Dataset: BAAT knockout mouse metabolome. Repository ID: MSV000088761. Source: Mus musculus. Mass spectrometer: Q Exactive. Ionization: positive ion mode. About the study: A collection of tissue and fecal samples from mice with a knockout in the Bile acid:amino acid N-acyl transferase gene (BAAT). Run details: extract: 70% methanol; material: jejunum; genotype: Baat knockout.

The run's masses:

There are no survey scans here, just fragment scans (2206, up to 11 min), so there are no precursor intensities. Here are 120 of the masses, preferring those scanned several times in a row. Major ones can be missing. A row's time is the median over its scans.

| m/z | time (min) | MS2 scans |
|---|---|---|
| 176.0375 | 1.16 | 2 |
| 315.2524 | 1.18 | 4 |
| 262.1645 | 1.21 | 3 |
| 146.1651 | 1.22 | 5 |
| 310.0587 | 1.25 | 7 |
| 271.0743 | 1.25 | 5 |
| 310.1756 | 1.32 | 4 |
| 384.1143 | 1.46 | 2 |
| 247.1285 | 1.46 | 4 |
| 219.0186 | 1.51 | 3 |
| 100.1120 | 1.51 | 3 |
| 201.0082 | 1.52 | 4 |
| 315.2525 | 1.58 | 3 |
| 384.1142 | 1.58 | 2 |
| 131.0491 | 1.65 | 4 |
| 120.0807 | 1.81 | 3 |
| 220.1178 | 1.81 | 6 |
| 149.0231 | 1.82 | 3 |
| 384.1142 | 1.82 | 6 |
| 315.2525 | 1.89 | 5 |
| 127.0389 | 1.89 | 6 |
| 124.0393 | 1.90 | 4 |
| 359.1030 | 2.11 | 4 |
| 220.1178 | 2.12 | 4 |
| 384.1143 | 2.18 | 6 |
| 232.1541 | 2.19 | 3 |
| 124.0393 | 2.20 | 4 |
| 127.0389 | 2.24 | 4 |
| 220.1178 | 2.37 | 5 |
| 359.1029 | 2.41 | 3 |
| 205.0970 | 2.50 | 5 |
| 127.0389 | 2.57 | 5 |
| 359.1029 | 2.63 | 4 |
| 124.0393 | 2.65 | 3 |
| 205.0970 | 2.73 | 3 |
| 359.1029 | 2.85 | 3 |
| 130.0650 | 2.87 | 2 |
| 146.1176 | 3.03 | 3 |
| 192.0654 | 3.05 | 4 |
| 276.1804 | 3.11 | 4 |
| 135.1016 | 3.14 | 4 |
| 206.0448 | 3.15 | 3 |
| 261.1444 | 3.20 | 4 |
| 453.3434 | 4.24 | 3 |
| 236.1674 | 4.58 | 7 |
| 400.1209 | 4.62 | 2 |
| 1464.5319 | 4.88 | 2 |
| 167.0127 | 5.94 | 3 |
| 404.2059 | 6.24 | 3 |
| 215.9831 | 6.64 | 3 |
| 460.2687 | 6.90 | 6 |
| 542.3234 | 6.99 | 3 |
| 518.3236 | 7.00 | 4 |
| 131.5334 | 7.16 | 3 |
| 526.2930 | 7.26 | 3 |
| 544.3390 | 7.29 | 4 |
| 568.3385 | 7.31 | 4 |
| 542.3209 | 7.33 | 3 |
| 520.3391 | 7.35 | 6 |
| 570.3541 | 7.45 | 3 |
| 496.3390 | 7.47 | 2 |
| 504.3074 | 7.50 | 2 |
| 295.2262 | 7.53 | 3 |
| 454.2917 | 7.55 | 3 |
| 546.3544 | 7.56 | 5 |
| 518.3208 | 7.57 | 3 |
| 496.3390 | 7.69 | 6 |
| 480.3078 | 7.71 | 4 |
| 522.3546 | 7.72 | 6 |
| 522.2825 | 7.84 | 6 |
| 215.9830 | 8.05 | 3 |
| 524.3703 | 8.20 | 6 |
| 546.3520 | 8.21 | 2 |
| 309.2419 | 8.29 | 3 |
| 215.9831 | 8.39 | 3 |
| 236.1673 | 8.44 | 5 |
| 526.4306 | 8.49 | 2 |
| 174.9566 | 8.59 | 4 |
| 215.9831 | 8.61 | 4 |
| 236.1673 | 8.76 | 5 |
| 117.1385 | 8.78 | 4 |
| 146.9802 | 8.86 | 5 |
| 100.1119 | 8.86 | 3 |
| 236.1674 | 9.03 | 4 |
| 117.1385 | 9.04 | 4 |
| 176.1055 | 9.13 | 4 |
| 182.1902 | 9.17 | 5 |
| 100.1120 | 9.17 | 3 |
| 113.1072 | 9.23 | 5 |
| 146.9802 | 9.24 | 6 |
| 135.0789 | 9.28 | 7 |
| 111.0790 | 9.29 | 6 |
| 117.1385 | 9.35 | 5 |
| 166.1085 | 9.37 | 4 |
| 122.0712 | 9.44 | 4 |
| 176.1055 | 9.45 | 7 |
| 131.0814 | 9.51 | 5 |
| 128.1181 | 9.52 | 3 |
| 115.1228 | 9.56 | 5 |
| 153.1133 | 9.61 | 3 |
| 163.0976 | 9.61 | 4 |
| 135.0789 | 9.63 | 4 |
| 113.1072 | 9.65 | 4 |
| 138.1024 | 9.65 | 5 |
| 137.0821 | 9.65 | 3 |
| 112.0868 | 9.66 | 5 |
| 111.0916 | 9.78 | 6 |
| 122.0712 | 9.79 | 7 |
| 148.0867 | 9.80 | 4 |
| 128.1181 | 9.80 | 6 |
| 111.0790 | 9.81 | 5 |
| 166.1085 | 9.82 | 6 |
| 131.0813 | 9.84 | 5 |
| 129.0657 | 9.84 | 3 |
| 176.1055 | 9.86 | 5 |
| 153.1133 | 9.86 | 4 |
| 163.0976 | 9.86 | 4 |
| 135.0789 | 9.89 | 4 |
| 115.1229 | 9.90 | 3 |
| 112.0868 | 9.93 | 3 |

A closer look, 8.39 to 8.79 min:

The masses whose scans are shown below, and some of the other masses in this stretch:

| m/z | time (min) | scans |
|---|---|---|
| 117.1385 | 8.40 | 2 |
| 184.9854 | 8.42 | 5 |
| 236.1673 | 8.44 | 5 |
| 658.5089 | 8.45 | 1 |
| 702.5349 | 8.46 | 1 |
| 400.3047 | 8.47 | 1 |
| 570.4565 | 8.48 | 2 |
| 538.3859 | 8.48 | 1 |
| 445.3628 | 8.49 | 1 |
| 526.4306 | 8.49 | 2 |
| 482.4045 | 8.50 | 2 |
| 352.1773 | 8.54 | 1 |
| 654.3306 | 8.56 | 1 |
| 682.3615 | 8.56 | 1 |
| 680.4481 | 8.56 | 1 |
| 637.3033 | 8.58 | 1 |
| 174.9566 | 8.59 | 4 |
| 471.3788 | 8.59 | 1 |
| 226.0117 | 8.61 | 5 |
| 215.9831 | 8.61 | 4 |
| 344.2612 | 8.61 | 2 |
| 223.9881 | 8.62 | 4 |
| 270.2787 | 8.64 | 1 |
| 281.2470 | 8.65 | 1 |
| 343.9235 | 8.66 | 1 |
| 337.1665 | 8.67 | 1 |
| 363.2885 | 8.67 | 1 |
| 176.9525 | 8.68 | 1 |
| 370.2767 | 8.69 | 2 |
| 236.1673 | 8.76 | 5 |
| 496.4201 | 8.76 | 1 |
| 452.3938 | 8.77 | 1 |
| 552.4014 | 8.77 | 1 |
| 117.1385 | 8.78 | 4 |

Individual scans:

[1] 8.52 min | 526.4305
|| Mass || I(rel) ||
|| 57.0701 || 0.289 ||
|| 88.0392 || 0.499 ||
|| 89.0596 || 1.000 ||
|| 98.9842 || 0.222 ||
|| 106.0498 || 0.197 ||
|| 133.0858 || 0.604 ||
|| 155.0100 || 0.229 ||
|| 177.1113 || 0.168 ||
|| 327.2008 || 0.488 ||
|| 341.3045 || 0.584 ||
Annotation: Ion formula probably C27H60NO8+. Estimated probability 0.80.
Fragment ions: 57.0701 = C4H9+; 327.2008 = C14H31O8+

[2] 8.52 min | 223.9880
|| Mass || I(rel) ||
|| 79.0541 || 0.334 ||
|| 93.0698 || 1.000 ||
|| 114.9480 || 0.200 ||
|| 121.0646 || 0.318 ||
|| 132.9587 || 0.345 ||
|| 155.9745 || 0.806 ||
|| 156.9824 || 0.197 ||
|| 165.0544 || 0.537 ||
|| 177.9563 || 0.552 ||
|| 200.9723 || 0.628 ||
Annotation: Likely inorganic or metal-containing ion. Estimated probability 0.80.

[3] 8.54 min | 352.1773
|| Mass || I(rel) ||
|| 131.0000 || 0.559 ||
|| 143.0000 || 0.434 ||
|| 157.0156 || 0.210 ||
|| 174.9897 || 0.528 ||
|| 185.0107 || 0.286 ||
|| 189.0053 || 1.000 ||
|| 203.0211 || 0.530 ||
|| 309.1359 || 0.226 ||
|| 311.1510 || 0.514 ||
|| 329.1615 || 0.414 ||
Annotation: Likely metal adduct ion. Estimated probability 0.76.

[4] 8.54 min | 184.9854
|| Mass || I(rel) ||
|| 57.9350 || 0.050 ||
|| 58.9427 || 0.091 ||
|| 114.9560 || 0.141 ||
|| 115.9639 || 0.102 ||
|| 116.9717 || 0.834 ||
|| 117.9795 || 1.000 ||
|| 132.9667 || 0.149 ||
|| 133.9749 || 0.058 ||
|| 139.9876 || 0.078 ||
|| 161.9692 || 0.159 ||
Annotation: Likely inorganic or metal-containing ion. Estimated probability 0.80.

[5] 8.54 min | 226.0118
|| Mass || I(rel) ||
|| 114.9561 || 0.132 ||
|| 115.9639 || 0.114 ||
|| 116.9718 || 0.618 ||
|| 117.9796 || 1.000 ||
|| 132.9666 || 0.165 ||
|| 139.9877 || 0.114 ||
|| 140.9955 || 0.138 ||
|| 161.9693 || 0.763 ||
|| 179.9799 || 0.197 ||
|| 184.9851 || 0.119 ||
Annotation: Likely inorganic or metal-containing ion. Estimated probability 0.80.

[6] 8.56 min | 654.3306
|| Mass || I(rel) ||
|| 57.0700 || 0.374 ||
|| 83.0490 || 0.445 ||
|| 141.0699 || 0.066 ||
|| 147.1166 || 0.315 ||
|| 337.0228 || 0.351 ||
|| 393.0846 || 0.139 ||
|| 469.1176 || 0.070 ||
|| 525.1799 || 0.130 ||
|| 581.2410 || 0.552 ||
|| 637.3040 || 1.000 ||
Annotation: [M+NH4]+ of C33H50O8P2; best candidate, uncertain: CC(C)(C)c1ccc(OP2(=O)OCC3(CO2)COP(=O)(Oc2ccc(C(C)(C)C)cc2C(C)(C)C)OC3)c(C(C)(C)C)c1. Estimated probability 0.51.
Fragment ions: 57.0700 = C4H9+; 83.0490 = C5H7O+; 141.0699 = C11H9+; 147.1166 = C11H15+; 337.0228 = C11H15O8P2+; 393.0846 = C15H23O8P2+; 469.1176 = C21H27O8P2+; 525.1799 = C25H35O8P2+; 581.2410 = C29H43O8P2+ (loss of C4H11N); 637.3040 = C33H51O8P2+ (loss of NH3)
Ranked candidates for C33H50O8P2 [M+NH4]+: CC(C)(C)c1ccc(OP2(=O)OCC3(CO2)COP(=O)(Oc2ccc(C(C)(C)C)cc2C(C)(C)C)OC3)c(C(C)(C)C)c1 51%; other 49%

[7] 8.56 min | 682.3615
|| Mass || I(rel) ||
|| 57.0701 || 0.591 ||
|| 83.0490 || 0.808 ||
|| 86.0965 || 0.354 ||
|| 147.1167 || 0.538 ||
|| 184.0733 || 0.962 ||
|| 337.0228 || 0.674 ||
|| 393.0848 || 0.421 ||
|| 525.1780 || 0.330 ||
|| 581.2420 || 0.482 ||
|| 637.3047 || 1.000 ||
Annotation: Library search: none. No confident formula. Mass differences fit C2H7N to 637.3047. Low-mass fragments fit 147.1167 C11H15+, 86.0965 C5H12N+, 83.0490 C5H7O+, 57.0701 C4H9+.

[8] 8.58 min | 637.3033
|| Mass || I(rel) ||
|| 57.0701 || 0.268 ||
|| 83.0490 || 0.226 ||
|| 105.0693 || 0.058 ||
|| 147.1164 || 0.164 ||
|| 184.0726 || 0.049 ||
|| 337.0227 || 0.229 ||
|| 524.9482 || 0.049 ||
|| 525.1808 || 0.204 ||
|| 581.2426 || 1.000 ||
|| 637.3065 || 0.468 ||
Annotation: Elutes with scan 6, and together they fit one molecule, C33H50O8P2, as [M+NH4]+ there and [M+H]+ here. That would make the ion C33H51O8P2+.
Fragment ions: 57.0701 = C4H9+; 83.0490 = C5H7O+; 105.0693 = C8H9+; 147.1164 = C11H15+; 337.0227 = C11H15O8P2+; 525.1808 = C25H35O8P2+; 581.2426 = C29H43O8P2+ (loss of C4H8); 637.3065 = C33H51O8P2+ (precursor)
Ranked candidates for C33H50O8P2 [M+H]+: CC(C)(C)c1ccc(OP2(=O)OCC3(CO2)COP(=O)(Oc2ccc(C(C)(C)C)cc2C(C)(C)C)OC3)c(C(C)(C)C)c1 49%; other 51%

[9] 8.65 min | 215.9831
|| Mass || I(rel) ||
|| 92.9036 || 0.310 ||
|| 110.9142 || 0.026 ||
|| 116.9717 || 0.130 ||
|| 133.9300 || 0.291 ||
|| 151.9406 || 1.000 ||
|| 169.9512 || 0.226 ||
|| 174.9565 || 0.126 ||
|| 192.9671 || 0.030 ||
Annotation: Likely inorganic or metal-containing ion. Estimated probability 0.80.

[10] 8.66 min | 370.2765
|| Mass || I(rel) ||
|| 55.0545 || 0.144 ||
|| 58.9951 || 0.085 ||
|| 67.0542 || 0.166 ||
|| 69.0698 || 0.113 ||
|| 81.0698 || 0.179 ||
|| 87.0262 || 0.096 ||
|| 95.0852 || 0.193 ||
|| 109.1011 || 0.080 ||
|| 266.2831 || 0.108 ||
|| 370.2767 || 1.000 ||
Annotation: Ion formula probably C21H40NO2S+. Estimated probability 0.66.
Fragment ions: 55.0545 = C4H7+; 58.9951 = C2H3S+; 67.0542 = C5H7+; 69.0698 = C5H9+; 81.0698 = C6H9+; 87.0262 = C4H7S+; 95.0852 = C7H11+; 109.1011 = C8H13+; 266.2831 = C18H36N+; 370.2767 = C21H40NO2S+ (precursor)
Ranked candidates for C21H39NO2S [M+H]+: CCCCCCCCC=CCCCCCCCC1NC(C(=O)O)CS1 (in silico) 16%; other 84%

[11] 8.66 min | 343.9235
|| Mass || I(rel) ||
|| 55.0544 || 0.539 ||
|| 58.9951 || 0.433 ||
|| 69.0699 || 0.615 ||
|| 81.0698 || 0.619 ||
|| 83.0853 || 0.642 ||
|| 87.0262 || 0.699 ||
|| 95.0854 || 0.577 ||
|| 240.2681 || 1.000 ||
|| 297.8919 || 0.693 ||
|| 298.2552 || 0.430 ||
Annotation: Likely inorganic or metal-containing ion. A better scan would help confirm this. Estimated probability 0.78.

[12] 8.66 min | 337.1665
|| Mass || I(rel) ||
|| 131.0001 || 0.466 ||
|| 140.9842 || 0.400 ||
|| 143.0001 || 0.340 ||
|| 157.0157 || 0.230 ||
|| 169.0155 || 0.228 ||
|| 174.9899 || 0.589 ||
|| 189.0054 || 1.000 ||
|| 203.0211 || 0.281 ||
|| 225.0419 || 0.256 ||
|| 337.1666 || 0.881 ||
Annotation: Likely metal adduct ion. Estimated probability 0.88.

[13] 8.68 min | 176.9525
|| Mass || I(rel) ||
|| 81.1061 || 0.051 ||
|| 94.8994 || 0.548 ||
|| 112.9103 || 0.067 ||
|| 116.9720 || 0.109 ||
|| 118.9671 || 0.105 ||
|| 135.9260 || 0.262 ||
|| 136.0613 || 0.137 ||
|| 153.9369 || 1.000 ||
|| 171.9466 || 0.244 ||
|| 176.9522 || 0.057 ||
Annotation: Likely inorganic or metal-containing ion. Estimated probability 0.80.

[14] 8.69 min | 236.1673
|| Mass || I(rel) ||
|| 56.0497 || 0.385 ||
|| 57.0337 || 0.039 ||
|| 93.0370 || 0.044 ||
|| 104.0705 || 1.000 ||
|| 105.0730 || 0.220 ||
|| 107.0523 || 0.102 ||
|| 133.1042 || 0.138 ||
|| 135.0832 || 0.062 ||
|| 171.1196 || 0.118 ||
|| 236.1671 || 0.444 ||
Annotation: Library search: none. Tentative formulas, best first: C11H26NO2S+ 0.76. The first would be C11H25NO2S as [M+H]+. If C11H26NO2S+: assigned ions: 171.1196 C10H19S+, 135.0832 C6H15OS+, 133.1042 C7H17S+, 107.0523 C4H11OS+, 104.0705 C4H10NO2+, 93.0370 C3H9OS+, 56.0497 C3H6N+.

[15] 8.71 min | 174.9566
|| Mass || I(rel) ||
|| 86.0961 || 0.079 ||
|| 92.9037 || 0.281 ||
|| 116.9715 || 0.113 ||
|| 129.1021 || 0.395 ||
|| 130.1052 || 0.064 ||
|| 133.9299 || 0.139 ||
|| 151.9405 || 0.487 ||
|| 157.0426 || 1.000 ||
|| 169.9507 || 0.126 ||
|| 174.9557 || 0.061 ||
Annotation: Likely inorganic or metal-containing ion. Estimated probability 0.80.

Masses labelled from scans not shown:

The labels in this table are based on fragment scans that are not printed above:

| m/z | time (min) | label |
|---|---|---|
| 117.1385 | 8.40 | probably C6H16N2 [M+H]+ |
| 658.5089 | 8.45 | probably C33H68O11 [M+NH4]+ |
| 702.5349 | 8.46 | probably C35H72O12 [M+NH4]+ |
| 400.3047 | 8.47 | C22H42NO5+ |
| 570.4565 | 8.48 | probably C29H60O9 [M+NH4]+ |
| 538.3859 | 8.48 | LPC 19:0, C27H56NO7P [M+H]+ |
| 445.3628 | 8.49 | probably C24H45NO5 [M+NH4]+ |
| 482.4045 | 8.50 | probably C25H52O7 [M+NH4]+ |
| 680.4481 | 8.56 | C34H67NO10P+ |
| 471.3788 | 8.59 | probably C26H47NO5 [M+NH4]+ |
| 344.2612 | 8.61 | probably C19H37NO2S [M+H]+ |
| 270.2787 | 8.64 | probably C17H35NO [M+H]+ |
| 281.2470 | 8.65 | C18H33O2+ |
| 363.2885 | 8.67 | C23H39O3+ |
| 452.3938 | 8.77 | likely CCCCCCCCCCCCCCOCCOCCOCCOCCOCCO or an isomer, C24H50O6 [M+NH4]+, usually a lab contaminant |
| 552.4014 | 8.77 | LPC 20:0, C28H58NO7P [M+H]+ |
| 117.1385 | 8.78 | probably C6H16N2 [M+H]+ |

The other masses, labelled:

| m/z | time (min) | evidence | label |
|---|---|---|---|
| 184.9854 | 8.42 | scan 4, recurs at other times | probably an inorganic or metal-containing ion (perhaps background, or a peak's tail) |
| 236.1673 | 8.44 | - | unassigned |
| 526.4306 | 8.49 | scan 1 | tentatively C27H60NO8+ |
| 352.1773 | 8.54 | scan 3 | probably a metal adduct ion |
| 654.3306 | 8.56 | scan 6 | tentatively CC(C)(C)c1ccc(OP2(=O)OCC3(CO2)COP(=O)(Oc2ccc(C(C)(C)C)cc2C(C)(C)C)OC3)c(C(C)(C)C)c1, C33H50O8P2 [M+NH4]+, usually a lab contaminant |
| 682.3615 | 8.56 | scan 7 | unassigned |
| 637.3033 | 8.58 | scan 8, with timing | probably [M+H]+ of the molecule that gives 654.3306 (C33H50O8P2), usually a lab contaminant |
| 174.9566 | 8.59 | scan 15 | probably an inorganic or metal-containing ion |
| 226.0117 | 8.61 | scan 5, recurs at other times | probably an inorganic or metal-containing ion (perhaps background, or a peak's tail) |
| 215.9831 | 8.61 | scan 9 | probably an inorganic or metal-containing ion |
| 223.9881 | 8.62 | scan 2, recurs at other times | probably an inorganic or metal-containing ion (perhaps background, or a peak's tail) |
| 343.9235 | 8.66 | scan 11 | probably an inorganic or metal-containing ion |
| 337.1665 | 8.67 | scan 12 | probably a metal adduct ion |
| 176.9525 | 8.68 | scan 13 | probably an inorganic or metal-containing ion |
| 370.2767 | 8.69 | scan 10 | tentatively C21H40NO2S+ |
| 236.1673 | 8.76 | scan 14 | unassigned |
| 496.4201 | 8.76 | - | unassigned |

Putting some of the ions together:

- At 8.56 min, 2 masses probably come from one molecule, tentatively CC(C)(C)c1ccc(OP2(=O)OCC3(CO2)COP(=O)(Oc2ccc(C(C)(C)C)cc2C(C)(C)C)OC3)c(C(C)(C)C)c1 (C33H50O8P2), usually a lab contaminant: 654.3306 [M+NH4]+ and 637.3033 [M+H]+.